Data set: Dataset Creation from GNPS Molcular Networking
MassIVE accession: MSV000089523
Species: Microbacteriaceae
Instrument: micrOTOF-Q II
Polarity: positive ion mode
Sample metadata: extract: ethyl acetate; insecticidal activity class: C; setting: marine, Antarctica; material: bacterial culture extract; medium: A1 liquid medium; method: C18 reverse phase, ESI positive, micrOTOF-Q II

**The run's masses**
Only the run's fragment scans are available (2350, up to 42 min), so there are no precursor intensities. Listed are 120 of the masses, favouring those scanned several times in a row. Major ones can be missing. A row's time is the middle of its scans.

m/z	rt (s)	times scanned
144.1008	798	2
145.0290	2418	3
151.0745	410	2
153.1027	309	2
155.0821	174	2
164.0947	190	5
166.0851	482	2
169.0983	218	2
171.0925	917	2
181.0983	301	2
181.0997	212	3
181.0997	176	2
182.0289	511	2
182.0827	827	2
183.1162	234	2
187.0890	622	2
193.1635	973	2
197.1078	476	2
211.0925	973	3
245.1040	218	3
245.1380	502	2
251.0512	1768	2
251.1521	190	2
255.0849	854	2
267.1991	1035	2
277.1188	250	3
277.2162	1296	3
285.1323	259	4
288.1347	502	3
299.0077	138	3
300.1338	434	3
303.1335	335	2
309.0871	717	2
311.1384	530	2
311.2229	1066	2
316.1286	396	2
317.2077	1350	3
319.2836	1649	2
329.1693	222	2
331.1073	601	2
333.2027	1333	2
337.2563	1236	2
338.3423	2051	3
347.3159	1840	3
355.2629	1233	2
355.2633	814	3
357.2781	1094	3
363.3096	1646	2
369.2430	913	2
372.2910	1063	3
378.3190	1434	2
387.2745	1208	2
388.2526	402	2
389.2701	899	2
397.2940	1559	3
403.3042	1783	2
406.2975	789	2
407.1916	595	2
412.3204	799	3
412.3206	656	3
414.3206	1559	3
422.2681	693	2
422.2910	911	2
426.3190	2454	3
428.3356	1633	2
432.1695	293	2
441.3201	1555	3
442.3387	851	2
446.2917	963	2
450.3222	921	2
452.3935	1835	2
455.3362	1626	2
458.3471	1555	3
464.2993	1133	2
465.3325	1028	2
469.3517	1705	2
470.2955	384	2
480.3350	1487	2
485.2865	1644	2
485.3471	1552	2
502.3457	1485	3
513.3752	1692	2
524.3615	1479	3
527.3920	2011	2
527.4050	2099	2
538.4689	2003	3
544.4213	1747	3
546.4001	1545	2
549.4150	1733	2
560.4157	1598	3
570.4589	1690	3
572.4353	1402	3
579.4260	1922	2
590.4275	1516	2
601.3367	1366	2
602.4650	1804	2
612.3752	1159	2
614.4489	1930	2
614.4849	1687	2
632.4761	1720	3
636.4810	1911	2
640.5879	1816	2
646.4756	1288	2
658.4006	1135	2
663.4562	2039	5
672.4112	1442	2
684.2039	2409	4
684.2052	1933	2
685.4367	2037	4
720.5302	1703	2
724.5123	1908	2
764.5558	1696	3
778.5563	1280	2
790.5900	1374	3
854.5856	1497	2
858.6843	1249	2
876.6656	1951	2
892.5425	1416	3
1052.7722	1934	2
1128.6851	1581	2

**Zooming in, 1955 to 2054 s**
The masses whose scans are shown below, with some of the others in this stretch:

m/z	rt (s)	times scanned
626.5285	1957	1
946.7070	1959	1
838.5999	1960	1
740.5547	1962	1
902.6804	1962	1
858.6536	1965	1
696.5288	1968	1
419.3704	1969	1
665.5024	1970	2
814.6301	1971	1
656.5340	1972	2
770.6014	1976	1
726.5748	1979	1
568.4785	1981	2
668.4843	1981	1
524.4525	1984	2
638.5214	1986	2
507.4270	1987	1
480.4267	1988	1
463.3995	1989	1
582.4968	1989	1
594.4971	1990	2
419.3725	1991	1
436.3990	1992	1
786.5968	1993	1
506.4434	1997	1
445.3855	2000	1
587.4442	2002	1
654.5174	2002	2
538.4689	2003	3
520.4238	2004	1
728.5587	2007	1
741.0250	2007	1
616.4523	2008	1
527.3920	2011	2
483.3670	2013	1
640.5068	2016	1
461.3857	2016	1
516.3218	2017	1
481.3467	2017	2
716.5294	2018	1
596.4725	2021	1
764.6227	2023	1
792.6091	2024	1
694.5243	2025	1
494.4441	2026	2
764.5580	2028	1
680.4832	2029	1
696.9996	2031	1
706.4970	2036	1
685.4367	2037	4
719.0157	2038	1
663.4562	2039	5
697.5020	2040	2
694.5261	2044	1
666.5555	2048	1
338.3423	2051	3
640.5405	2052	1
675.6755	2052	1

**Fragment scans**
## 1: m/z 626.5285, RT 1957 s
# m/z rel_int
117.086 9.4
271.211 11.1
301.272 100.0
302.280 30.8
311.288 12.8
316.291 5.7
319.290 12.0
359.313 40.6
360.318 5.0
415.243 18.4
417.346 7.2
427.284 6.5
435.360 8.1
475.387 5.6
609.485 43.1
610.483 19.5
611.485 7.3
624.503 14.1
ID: Tentative formulas, best first: C37H73NO4P+, score 0.09.

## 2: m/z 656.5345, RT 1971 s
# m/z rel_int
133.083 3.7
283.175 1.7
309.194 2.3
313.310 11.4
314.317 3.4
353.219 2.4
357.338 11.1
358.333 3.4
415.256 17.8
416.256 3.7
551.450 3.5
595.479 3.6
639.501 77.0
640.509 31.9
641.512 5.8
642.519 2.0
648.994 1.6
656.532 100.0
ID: Fragments: 639.501 C34H71O10+, 551.450 C30H63O8+, 313.310 C20H41O2+. Tentatively CCCCCCCCCCCCCCCCOCCOCCOCCOCCOCCOCCOCCOCCOCCO or a related isomer (C34H70O10, [M+NH4]+). Likely class: Organooxygen compounds.

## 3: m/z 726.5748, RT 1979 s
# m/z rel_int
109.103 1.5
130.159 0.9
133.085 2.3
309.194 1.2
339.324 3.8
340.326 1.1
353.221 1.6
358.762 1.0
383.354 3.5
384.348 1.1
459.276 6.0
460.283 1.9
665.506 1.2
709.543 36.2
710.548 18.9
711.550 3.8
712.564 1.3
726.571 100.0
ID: Assigned ions: 709.543 C38H77O11+, 459.276 C20H43O11+, 339.324 C22H43O2+. Tentatively CCCCCCCCC=CCCCCCCCCOCCOCCOCCOCCOCCOCCOCCOCCOCCOCCO or a related isomer (C38H76O11, [M+NH4]+).

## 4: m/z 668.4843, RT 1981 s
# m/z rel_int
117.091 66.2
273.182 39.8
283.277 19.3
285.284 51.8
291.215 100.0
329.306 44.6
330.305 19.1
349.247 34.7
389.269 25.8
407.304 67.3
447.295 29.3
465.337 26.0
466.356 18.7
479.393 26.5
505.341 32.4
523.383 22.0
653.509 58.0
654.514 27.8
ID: Low-mass fragments fit 117.091 C6H13O2+.

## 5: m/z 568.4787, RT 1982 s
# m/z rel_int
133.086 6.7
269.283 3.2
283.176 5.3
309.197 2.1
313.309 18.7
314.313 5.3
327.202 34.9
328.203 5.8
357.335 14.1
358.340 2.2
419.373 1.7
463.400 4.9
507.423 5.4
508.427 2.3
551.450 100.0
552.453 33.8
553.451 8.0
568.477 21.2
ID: Assigned ions: 551.450 C30H63O8+, 507.423 C28H59O7+. Tentatively CCCCCCCCCCCCCCCCOCCOCCOCCOCCOCCOCCOCCO or a related isomer (C30H62O8, [M+NH4]+).

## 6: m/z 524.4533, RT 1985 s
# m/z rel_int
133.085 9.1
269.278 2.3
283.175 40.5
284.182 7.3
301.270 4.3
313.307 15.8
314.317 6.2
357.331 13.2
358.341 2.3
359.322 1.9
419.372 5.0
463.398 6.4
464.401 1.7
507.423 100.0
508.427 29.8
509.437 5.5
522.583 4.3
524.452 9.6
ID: Fragments: 507.423 C28H59O7+, 283.175 C12H27O7+. Tentatively CCCCCCCCCCCCCCCCOCCOCCOCCOCCOCCOCCO or a related isomer (C28H58O7, [M+NH4]+).

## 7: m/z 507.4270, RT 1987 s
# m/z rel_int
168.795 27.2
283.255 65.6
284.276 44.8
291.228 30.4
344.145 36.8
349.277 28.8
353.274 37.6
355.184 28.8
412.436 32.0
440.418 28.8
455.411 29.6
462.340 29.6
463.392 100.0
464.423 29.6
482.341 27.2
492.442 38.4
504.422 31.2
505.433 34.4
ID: Comes out with scan 6, and the two masses fit one molecule, C28H58O7, as [M+NH4]+ there and [M+H]+ here. That would make the ion C28H59O7+.

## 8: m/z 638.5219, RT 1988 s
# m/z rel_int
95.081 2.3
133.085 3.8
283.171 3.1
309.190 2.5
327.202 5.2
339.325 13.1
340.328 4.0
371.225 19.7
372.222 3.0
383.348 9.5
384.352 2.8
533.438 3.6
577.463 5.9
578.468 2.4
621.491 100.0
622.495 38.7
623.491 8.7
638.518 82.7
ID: Peaks explained: 621.491 C34H69O9+, 577.463 C32H65O8+, 371.225 C16H35O9+, 339.325 C22H43O2+. Ion C34H72NO9+, likely [M+NH4]+ of C34H68O9; structure open.
Candidates for C34H68O9 [M+NH4]+, with the chance of each: CCCCCCCCC=CCCCCCCCCOCCOCCOCCOCCOCCOCCOCCOCCO: 40%; none of these: 60%

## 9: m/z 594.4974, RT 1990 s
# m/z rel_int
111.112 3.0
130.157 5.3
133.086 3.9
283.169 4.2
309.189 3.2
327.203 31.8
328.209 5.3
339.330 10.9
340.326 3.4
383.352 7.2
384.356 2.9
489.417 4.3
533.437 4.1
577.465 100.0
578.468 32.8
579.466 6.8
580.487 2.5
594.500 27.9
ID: Best ion formula, uncertain: C32H68NO8+. A better scan would help confirm this.
Candidates for C32H64O8 [M+NH4]+, with the chance of each: CCCCCCCCC=CCCCCCCCCOCCOCCOCCOCCOCCOCCOCCO: 30%; none of these: 70%

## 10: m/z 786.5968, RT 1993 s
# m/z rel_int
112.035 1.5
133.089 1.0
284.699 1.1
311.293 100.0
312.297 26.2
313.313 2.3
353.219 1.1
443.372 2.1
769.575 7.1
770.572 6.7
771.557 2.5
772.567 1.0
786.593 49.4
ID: Ion C40H84NO13+, likely [M+NH4]+ of C40H80O13; structure open. A better scan would help confirm this.
Candidates for C40H80O13 [M+NH4]+, with the chance of each: CCCCCCCCCCCCCCCCCC(=O)OCCOCCOCCOCCOCCOCCOCCOCCOCCOCCOCCO: 33%; none of these: 67%

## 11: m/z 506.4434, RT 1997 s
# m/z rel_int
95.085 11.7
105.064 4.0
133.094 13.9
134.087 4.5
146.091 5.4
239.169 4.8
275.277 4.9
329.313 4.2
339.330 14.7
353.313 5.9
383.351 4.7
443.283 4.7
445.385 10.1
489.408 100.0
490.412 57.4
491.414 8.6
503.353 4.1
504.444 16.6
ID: Best ion formula, uncertain: C28H60NO6+. A better scan would help confirm this. Much of the strong signal is not assigned to this ion.

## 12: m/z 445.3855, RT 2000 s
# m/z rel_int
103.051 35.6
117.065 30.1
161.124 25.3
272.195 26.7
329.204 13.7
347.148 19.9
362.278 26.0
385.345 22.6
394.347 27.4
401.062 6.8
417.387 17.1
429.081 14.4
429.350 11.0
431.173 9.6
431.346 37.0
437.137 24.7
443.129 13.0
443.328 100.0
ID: Neutral losses: CO to 417.387. Low-mass fragments fit 117.065 C4H9N2O2+.

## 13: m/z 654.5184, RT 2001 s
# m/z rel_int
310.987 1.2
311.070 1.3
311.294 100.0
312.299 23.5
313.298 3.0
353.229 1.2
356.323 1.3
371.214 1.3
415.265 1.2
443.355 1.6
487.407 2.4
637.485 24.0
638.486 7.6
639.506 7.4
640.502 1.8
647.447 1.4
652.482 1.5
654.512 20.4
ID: Best ion formula, uncertain: C34H72NO10+. A better scan would help confirm this.
Candidates for C34H68O10 [M+NH4]+, with the chance of each: CCCCCCCCCCCCCCCCCC(=O)OCCOCCOCCOCCOCCOCCOCCOCCO: 30%; none of these: 70%

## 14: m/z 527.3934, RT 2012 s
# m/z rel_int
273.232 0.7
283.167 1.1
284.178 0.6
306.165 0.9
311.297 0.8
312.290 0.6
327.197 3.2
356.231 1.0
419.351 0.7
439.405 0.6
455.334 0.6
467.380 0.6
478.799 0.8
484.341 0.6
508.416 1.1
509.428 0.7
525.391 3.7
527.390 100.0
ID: Ion formula C28H56NaO7+; adduct and structure open. Another ion of the same compound would help confirm this.

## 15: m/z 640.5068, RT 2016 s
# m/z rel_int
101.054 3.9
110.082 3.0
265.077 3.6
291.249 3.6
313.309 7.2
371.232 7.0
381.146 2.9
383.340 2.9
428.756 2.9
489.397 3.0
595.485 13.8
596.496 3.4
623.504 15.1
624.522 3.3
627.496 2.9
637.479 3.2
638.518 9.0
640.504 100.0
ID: Unknown.

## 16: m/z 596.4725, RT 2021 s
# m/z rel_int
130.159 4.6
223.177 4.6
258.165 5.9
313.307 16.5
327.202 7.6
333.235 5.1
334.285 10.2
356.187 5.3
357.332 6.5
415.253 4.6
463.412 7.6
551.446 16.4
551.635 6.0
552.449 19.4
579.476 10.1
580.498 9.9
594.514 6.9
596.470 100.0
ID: Neutral losses: CH3NO to 551.446. Low-mass fragments fit 130.159 C8H20N+.

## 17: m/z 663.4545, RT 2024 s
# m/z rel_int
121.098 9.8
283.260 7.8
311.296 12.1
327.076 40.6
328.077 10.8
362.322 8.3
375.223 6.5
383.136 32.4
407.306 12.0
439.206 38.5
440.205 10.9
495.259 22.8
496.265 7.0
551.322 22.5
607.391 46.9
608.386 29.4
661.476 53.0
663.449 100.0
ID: Best ion formula, uncertain: C42H64O4P+. Another ion of the same compound would help confirm this.

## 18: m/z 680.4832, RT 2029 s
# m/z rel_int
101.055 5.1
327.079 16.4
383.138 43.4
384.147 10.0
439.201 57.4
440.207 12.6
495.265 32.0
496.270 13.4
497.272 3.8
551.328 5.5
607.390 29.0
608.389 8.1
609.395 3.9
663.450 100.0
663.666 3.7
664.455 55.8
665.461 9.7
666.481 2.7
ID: Fragments: 663.450 C42H64O4P+, 495.265 C30H40O4P+, 439.201 C26H32O4P+, 383.138 C22H24O4P+. [M+NH4]+ of C42H63O4P, probably Tris(2,4-di-tert-butylphenyl)phosphate, CC(C)(C)c1ccc(OP(=O)(Oc2ccc(C(C)(C)C)cc2C(C)(C)C)Oc2ccc(C(C)(C)C)cc2C(C)(C)C)c(C(C)(C)C)c1.
Candidates for C42H63O4P [M+NH4]+, with the chance of each: Tris(2,4-di-tert-butylphenyl)phosphate, CC(C)(C)c1ccc(OP(=O)(Oc2ccc(C(C)(C)C)cc2C(C)(C)C)Oc2ccc(C(C)(C)C)cc2C(C)(C)C)c(C(C)(C)C)c1: 75%; none of these: 25%

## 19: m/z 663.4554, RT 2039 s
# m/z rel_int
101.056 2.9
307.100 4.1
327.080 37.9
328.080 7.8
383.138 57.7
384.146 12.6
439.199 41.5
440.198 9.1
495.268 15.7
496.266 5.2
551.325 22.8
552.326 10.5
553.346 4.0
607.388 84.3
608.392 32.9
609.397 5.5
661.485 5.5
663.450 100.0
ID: Peaks explained: 607.388 C38H56O4P+, 551.325 C34H48O4P+, 439.199 C26H32O4P+, 383.138 C22H24O4P+. [M+H]+ of C42H63O4P, probably Tris(2,4-di-tert-butylphenyl)phosphate, CC(C)(C)c1ccc(OP(=O)(Oc2ccc(C(C)(C)C)cc2C(C)(C)C)Oc2ccc(C(C)(C)C)cc2C(C)(C)C)c(C(C)(C)C)c1. Likely class: Organic phosphoric acids and derivatives.
Candidates for C42H63O4P [M+H]+, with the chance of each: Tris(2,4-di-tert-butylphenyl)phosphate, CC(C)(C)c1ccc(OP(=O)(Oc2ccc(C(C)(C)C)cc2C(C)(C)C)Oc2ccc(C(C)(C)C)cc2C(C)(C)C)c(C(C)(C)C)c1: 81%; none of these: 19%

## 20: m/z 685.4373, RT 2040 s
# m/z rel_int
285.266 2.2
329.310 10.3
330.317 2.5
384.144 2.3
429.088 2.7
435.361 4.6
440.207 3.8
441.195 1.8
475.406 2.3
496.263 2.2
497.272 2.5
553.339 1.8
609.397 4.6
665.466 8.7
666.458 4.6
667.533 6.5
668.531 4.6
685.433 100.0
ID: Elutes with scan 19, and the two masses fit one molecule, C42H63O4P, as [M+H]+ there and [M+Na]+ here. So this ion is probably C42H63NaO4P+.

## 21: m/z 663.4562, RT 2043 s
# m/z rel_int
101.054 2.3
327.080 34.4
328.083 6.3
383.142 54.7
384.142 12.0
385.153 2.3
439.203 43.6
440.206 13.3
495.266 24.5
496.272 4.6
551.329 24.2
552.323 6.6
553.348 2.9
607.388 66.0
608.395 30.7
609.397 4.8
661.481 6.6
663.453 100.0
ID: Fragments: 607.388 C38H56O4P+, 495.266 C30H40O4P+, 439.203 C26H32O4P+. [M+H]+ of C42H63O4P, probably Tris(2,4-di-tert-butylphenyl)phosphate, CC(C)(C)c1ccc(OP(=O)(Oc2ccc(C(C)(C)C)cc2C(C)(C)C)Oc2ccc(C(C)(C)C)cc2C(C)(C)C)c(C(C)(C)C)c1.
Candidates for C42H63O4P [M+H]+, with the chance of each: Tris(2,4-di-tert-butylphenyl)phosphate, CC(C)(C)c1ccc(OP(=O)(Oc2ccc(C(C)(C)C)cc2C(C)(C)C)Oc2ccc(C(C)(C)C)cc2C(C)(C)C)c(C(C)(C)C)c1: 79%; none of these: 21%

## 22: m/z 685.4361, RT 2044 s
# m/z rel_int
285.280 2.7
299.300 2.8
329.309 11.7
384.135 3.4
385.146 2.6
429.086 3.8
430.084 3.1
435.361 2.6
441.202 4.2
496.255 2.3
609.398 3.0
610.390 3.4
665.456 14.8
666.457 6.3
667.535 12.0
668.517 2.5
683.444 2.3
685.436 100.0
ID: Comes out with scan 19, and together they fit one molecule, C42H63O4P, as [M+H]+ there and [M+Na]+ here. The ion is then C42H63NaO4P+.

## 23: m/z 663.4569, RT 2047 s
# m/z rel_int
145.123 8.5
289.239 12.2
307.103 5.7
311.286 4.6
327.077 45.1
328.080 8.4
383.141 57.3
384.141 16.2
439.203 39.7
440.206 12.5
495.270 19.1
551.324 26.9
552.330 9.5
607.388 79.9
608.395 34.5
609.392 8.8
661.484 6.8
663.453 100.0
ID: [M+H]+ of C42H63O4P, probably Tris(2,4-di-tert-butylphenyl)phosphate, CC(C)(C)c1ccc(OP(=O)(Oc2ccc(C(C)(C)C)cc2C(C)(C)C)Oc2ccc(C(C)(C)C)cc2C(C)(C)C)c(C(C)(C)C)c1. A better scan would help confirm this.
Candidates for C42H63O4P [M+H]+, with the chance of each: Tris(2,4-di-tert-butylphenyl)phosphate, CC(C)(C)c1ccc(OP(=O)(Oc2ccc(C(C)(C)C)cc2C(C)(C)C)Oc2ccc(C(C)(C)C)cc2C(C)(C)C)c(C(C)(C)C)c1: 78%; none of these: 22%

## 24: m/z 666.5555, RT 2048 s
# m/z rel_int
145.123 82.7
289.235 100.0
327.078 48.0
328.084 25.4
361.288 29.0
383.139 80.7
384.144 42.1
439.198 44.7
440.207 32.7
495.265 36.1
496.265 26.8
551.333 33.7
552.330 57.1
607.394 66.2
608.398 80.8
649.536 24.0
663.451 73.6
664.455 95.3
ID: Best ion formula, uncertain: C36H76NO9+. A better scan would help confirm this. Much of the strong signal is not assigned to this ion.

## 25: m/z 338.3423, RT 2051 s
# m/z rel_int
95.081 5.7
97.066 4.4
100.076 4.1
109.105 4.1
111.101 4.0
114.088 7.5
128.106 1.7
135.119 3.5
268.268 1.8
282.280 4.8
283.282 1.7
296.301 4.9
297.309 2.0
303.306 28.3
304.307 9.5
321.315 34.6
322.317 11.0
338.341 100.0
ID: Fragment formulas: 321.315 C22H41O+, 128.106 C7H14NO+. Ion formula C22H44NO+; adduct and structure open.

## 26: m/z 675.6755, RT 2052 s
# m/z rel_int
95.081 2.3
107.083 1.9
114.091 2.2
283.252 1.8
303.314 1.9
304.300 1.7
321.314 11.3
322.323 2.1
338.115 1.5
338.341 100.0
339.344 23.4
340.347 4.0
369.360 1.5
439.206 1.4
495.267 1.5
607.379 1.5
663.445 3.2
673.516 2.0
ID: Best ion formula, uncertain: C44H87N2O2+. Another ion of the same compound would help confirm this.

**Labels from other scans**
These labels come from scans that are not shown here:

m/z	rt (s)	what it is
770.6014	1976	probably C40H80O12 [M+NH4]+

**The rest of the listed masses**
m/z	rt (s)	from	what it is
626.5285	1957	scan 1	unknown
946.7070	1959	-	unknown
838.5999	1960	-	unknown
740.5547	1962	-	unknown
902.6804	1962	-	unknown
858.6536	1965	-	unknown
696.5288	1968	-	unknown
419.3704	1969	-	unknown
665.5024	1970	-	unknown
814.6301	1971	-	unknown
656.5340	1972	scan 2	tentatively CCCCCCCCCCCCCCCCOCCOCCOCCOCCOCCOCCOCCOCCOCCO or an isomer, C34H70O10 [M+NH4]+, usually a lab contaminant
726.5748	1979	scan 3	tentatively CCCCCCCCC=CCCCCCCCCOCCOCCOCCOCCOCCOCCOCCOCCOCCOCCO or an isomer, C38H76O11 [M+NH4]+, usually a lab contaminant
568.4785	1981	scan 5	tentatively CCCCCCCCCCCCCCCCOCCOCCOCCOCCOCCOCCOCCO or an isomer, C30H62O8 [M+NH4]+, usually a lab contaminant
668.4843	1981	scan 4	unknown
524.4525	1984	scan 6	tentatively CCCCCCCCCCCCCCCCOCCOCCOCCOCCOCCOCCO or an isomer, C28H58O7 [M+NH4]+, usually a lab contaminant
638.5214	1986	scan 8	probably C34H68O9 [M+NH4]+
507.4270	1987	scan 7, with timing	probably [M+H]+ of the molecule that gives 524.4525 (tentatively CCCCCCCCCCCCCCCCOCCOCCOCCOCCOCCOCCO or an isomer), usually a lab contaminant
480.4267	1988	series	probably a PEG-type polymer or detergent, in a series with steps of C2H4O
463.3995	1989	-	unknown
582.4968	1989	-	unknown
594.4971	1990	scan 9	tentatively C32H68NO8+
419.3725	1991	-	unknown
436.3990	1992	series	probably a PEG-type polymer or detergent, in a series with steps of C2H4O
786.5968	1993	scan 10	probably C40H80O13 [M+NH4]+
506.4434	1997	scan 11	tentatively C28H60NO6+ (the spectrum may be mixed)
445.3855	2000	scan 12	unknown
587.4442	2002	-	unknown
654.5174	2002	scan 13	tentatively C34H72NO10+
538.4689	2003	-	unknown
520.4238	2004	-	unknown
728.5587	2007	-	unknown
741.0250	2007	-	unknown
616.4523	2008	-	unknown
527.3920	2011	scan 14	probably C28H56NaO7+
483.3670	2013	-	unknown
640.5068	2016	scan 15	unknown
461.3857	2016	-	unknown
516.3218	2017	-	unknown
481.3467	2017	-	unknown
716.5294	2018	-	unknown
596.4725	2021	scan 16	unknown
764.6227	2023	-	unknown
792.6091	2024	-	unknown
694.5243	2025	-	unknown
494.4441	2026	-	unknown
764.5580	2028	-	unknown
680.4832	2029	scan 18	likely Tris(2,4-di-tert-butylphenyl)phosphate, C42H63O4P [M+NH4]+, usually a lab contaminant
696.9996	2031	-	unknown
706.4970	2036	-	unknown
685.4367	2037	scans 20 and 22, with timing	probably [M+Na]+ of the molecule that gives 663.4562 (likely Tris(2,4-di-tert-butylphenyl)phosphate), usually a lab contaminant
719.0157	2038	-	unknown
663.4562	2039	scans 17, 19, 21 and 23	likely Tris(2,4-di-tert-butylphenyl)phosphate, C42H63O4P [M+H]+, usually a lab contaminant
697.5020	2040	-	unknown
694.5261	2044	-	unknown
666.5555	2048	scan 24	tentatively C36H76NO9+ (the spectrum may be mixed)
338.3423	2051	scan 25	probably C22H44NO+
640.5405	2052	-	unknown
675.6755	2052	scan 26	tentatively C44H87N2O2+

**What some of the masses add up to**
- At 1984 s, 2 masses probably come from one molecule, tentatively CCCCCCCCCCCCCCCCOCCOCCOCCOCCOCCOCCO or an isomer (C28H58O7), usually a lab contaminant: 524.4525 [M+NH4]+ and 507.4270 [M+H]+.
- At 2039 s, 2 masses probably come from one molecule, likely Tris(2,4-di-tert-butylphenyl)phosphate (C42H63O4P), usually a lab contaminant: 663.4562 [M+H]+ and 685.4367 [M+Na]+.